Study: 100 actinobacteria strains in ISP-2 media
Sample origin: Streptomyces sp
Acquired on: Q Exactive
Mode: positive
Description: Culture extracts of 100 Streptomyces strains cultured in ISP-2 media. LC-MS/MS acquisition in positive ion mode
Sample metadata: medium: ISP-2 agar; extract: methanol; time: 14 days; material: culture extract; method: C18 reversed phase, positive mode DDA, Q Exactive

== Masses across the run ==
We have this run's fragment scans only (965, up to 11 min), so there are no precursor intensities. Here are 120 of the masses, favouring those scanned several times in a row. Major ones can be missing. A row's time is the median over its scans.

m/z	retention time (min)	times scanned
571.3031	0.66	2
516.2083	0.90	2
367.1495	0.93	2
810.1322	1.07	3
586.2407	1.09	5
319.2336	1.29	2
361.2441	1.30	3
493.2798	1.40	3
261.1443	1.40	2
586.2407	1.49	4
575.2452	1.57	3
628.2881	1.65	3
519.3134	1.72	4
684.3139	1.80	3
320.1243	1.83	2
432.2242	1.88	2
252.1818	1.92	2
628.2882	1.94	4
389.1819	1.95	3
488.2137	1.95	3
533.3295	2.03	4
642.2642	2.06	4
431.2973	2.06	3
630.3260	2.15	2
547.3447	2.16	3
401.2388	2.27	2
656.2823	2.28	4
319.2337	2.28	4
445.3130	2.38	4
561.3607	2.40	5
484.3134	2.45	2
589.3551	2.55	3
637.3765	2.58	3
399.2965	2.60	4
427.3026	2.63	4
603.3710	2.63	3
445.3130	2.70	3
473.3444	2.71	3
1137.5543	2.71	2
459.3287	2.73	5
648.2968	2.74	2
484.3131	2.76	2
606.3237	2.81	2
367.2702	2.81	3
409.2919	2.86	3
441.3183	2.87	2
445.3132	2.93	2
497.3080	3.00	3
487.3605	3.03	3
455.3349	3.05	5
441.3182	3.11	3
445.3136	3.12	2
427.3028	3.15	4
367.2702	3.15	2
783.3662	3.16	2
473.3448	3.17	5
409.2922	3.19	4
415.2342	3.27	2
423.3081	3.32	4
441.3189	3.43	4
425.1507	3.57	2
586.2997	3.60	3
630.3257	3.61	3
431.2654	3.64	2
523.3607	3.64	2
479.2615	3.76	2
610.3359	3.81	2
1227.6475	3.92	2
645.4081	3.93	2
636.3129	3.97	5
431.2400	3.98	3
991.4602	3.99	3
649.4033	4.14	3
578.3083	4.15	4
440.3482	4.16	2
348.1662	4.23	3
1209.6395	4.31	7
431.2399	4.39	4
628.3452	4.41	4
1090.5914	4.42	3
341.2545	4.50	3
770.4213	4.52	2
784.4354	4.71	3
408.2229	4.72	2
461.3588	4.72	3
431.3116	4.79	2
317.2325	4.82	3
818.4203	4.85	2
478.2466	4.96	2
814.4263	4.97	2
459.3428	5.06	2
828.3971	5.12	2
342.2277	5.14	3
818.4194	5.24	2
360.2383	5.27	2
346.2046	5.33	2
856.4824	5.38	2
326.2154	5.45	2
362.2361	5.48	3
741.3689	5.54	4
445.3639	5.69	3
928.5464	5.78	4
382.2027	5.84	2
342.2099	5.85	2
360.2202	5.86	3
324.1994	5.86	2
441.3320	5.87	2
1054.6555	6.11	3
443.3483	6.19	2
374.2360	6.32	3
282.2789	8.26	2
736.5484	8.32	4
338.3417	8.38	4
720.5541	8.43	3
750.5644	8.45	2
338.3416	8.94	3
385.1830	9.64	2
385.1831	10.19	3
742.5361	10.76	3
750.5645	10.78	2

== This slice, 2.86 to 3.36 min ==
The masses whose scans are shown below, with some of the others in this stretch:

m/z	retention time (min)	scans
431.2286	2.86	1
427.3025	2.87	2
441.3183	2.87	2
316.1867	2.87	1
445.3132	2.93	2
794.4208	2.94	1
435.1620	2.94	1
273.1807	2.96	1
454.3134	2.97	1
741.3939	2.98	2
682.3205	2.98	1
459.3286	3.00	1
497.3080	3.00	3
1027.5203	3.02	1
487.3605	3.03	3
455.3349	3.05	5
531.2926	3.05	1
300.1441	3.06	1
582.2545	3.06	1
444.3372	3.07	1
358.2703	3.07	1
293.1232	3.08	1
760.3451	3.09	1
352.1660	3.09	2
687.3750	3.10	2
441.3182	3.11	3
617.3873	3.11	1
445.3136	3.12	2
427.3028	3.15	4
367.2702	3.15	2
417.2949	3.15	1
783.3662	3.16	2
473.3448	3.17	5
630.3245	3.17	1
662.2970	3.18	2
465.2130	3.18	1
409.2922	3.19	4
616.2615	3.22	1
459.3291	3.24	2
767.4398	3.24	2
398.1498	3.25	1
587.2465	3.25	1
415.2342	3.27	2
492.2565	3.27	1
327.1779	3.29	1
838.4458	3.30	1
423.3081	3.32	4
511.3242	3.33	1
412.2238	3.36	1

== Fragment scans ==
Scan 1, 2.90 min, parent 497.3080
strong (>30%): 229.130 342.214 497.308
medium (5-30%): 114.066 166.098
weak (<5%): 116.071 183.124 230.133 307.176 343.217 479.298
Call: Fragment formulas: 342.214 C15H28N5O4+, 229.130 C9H17N4O3+, 114.066 C4H8N3O+. Likely formula C23H40N6O6 ([M+H]+, ion C23H41N6O6+). (p = 0.85)

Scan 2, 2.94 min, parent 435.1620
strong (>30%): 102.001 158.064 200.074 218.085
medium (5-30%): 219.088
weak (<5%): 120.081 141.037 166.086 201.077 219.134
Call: The ion at 218.085 would be the monomer if this is a proton-bound dimer. Ranked ion formulas (unconfirmed): C18H31N2O6S2+ 0.35. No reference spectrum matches.

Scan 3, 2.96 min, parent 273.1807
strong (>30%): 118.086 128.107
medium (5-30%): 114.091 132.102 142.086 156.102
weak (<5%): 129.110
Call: Assigned product ions: 156.102 C8H14NO2+, 128.107 C7H14NO+, 118.086 C5H12NO2+, 114.091 C6H12NO+. Likely formula C13H24N2O4 ([M+H]+, ion C13H25N2O4+). (p = 0.99)

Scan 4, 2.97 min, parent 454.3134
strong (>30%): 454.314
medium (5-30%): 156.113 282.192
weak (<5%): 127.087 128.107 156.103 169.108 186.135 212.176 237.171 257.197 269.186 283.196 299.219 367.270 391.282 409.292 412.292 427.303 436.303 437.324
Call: No formula scored well. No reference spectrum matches.

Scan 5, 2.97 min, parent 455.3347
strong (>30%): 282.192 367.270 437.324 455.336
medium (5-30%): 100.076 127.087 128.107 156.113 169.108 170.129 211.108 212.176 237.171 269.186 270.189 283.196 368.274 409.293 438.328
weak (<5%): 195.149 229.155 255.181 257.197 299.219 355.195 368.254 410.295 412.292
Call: Mass differences fit H2O to 437.324. Low-mass fragments fit 170.129 C8H16N3O+. Ranked ion formulas (unconfirmed): C22H43N6O4+ 0.09. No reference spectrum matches.

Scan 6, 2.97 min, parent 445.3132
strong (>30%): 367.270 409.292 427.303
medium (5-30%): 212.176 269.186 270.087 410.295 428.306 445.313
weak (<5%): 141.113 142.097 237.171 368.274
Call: The ion is C20H41N6O5+. Another ion of the same compound would help confirm this. (p = 0.94)

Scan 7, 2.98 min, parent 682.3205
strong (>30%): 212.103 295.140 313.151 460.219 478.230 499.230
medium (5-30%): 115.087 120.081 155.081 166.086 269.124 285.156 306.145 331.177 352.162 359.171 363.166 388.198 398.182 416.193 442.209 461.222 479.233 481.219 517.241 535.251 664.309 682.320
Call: Mass differences fit H2O to 664.309. Assigned product ions: 478.230 C22H32N5O7+, 460.219 C22H30N5O6+, 212.103 C9H14N3O3+. Tentative composition C33H44N7O9+. (p = 0.88)

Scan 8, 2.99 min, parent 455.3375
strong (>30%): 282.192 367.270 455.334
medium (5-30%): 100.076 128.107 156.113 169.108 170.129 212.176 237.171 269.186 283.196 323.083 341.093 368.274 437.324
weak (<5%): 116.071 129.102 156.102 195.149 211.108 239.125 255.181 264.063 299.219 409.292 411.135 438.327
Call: Low-mass fragments fit 156.102 C8H14NO2+, 116.071 C5H10NO2+. No formula scored well. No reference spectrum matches.

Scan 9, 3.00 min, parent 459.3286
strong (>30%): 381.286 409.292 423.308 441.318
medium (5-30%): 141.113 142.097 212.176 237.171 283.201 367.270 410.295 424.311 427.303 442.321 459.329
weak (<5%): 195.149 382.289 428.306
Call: Mass differences fit H2O to 441.318, CH4O to 427.303, 2 H2O to 423.308. Tentative composition C21H43N6O5+. Another ion of the same compound would help confirm this. (p = 0.89)

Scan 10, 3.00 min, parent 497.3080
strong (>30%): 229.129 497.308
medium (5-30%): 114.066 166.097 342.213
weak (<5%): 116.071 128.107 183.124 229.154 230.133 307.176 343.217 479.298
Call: Assigned product ions: 342.213 C15H28N5O4+, 229.129 C9H17N4O3+, 114.066 C4H8N3O+. Likely formula C23H40N6O6 ([M+H]+, ion C23H41N6O6+). (p = 0.85)

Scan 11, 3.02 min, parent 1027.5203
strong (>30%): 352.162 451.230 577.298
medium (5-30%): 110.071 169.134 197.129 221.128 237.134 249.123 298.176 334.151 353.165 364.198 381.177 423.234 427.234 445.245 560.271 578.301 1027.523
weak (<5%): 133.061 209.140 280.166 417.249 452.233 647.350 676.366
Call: Assigned ions: 249.123 C13H17N2O3+, 110.071 C5H8N3+. Tentative composition C47H71N12O14+. (p = 0.81).
Chance of each structure for C47H70N12O14 [M+H]+: CC(C)C(NC(=O)C(CO)NC(=O)C(Cc1ccccc1)NC(=O)C1CCCN1C(=O)C(NC(=O)C(CCC(N)=O)NC(=O)C(CC(=O)O)NC(=O)C(NC(=O)C(N)Cc1cnc[nH]1)C(C)C)C(C)C)C(=O)O 0.10; other 0.90

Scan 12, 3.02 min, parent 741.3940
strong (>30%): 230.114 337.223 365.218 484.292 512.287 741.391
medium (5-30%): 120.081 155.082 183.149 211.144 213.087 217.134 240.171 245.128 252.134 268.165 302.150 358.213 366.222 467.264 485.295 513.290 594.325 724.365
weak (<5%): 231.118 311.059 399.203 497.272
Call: Assigned ions: 217.134 C13H17N2O+, 183.149 C10H19N2O+. Tentatively CCC(C)C(NC(=O)C1CCCN1C(=O)CNC(=O)C1CCCN1C(=O)C(N)Cc1ccccc1)C(=O)N1CCCC1C(=O)NC(CC(N)=O)C(=O)O or a related isomer (C36H52N8O9, [M+H]+). (p = 0.55)

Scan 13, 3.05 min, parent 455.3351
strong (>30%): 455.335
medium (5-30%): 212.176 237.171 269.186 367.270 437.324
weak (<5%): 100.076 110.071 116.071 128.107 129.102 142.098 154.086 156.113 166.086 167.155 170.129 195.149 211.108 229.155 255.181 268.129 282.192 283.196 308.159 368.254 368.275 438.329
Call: Mass differences fit H2O to 437.324. Low-mass fragments fit 167.155 C10H19N2+, 129.102 C6H13N2O+, 116.071 C5H10NO2+, 100.076 C5H10NO+. Ranked ion formulas (unconfirmed): C25H44N4NaO2+ 0.10. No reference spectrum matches.

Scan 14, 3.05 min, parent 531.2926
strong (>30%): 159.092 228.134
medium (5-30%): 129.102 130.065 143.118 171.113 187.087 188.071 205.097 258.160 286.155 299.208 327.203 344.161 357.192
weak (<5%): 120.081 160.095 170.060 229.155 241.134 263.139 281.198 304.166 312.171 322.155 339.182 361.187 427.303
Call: Fragment formulas: 357.192 C19H25N4O3+, 299.208 C14H27N4O3+, 228.134 C10H18N3O3+, 171.113 C8H15N2O2+, 159.092 C10H11N2+, 129.102 C6H13N2O+. Likely formula C26H38N6O6 ([M+H]+, ion C26H39N6O6+). (p = 0.70)

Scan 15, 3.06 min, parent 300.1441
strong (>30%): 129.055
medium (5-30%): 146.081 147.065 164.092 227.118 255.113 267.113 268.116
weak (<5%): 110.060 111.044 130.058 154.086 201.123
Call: Fragment formulas: 164.092 C6H14NO4+, 147.065 C6H11O4+, 129.055 C6H9O3+. The ion is C14H22NO6+. (p = 0.95)

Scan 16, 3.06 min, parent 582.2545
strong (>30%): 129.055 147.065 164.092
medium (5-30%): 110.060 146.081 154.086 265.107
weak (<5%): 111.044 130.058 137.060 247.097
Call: Fragments: 164.092 C6H14NO4+, 147.065 C6H11O4+, 129.055 C6H9O3+. Tentative composition C28H40NO12+. (p = 0.86)

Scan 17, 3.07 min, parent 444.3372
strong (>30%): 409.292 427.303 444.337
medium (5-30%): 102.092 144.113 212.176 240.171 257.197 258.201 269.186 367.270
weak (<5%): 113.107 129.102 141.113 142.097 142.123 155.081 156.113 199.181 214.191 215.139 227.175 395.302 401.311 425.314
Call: Low-mass fragments fit 156.113 C7H14N3O+, 144.113 C6H14N3O+, 113.107 C6H13N2+, 102.092 C5H12NO+. No formula scored well. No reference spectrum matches.

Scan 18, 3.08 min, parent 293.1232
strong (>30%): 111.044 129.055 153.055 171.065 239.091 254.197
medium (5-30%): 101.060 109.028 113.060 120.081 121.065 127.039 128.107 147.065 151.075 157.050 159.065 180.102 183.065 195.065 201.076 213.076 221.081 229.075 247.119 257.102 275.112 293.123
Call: Fragments: 239.091 C12H15O5+, 153.055 C8H9O3+, 129.055 C6H9O3+, 111.044 C6H7O2+. The ion is C12H21O8+. (p = 0.97)

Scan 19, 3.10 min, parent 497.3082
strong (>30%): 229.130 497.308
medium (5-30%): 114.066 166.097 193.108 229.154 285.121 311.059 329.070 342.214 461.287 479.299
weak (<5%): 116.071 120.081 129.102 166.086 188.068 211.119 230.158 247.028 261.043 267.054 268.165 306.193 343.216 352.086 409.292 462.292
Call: Mass differences fit H2O to 479.299, 2 H2O to 461.287. Likely formula C23H40N6O6 ([M+H]+, ion C23H41N6O6+). This scan alone may not settle the call. (p = 0.76)

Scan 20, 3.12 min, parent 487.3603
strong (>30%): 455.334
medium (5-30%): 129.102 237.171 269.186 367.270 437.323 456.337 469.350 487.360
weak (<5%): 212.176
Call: Mass differences fit H2O to 469.350, CH4O to 455.334. No formula scored well. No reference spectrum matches.

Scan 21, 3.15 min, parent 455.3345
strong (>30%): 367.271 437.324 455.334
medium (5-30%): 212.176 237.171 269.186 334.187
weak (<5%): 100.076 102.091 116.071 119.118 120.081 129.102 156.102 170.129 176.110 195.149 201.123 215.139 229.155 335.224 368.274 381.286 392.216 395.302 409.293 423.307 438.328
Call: Mass differences fit H2O to 437.324. Low-mass fragments fit 120.081 C8H10N+, 119.118 C5H15N2O+, 102.091 C5H12NO+. Ranked ion formulas (unconfirmed): C22H43N6O4+ 0.22. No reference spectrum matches.

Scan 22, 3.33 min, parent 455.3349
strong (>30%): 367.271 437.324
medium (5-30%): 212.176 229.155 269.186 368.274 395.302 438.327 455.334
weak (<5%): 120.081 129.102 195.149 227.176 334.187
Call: Mass differences fit H2O to 437.324. No formula scored well. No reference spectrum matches. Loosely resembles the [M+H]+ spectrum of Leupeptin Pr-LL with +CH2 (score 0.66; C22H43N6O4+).

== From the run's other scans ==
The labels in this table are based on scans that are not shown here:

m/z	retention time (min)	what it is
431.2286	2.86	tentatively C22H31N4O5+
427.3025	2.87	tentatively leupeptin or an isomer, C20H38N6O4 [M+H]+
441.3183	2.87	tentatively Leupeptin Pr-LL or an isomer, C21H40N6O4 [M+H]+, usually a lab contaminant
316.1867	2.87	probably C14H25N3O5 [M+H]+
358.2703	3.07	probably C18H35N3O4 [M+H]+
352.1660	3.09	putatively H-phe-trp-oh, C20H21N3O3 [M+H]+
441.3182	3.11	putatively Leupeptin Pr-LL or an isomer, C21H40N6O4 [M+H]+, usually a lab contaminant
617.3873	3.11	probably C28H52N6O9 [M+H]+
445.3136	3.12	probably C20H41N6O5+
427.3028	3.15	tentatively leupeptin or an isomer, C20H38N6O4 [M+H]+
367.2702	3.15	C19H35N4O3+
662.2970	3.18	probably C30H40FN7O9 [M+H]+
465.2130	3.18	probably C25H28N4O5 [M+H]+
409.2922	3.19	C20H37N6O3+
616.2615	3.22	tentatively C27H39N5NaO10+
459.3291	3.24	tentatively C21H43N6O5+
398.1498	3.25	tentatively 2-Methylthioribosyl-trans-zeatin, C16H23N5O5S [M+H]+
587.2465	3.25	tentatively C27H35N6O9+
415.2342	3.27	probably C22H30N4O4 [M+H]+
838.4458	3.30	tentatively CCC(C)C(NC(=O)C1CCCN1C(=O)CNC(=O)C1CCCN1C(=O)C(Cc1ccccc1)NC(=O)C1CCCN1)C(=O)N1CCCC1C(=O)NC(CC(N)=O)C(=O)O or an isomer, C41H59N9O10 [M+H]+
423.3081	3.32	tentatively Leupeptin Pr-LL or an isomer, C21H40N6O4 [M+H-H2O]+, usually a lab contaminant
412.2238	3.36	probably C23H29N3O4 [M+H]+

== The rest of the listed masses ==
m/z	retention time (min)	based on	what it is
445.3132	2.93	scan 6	probably C20H41N6O5+
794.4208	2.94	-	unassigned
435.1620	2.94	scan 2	unassigned
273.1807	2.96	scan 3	probably C13H24N2O4 [M+H]+
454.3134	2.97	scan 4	unassigned
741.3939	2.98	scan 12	tentatively CCC(C)C(NC(=O)C1CCCN1C(=O)CNC(=O)C1CCCN1C(=O)C(N)Cc1ccccc1)C(=O)N1CCCC1C(=O)NC(CC(N)=O)C(=O)O or an isomer, C36H52N8O9 [M+H]+
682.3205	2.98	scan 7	tentatively C33H44N7O9+
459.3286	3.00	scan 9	tentatively C21H43N6O5+
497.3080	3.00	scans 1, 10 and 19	probably C23H40N6O6 [M+H]+
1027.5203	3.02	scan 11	tentatively C47H71N12O14+
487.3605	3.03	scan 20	unassigned
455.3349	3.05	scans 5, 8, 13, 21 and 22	unassigned
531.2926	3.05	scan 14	probably C26H38N6O6 [M+H]+
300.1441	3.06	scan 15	C14H22NO6+
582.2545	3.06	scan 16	tentatively C28H40NO12+
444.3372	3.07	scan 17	unassigned
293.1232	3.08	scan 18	C12H21O8+
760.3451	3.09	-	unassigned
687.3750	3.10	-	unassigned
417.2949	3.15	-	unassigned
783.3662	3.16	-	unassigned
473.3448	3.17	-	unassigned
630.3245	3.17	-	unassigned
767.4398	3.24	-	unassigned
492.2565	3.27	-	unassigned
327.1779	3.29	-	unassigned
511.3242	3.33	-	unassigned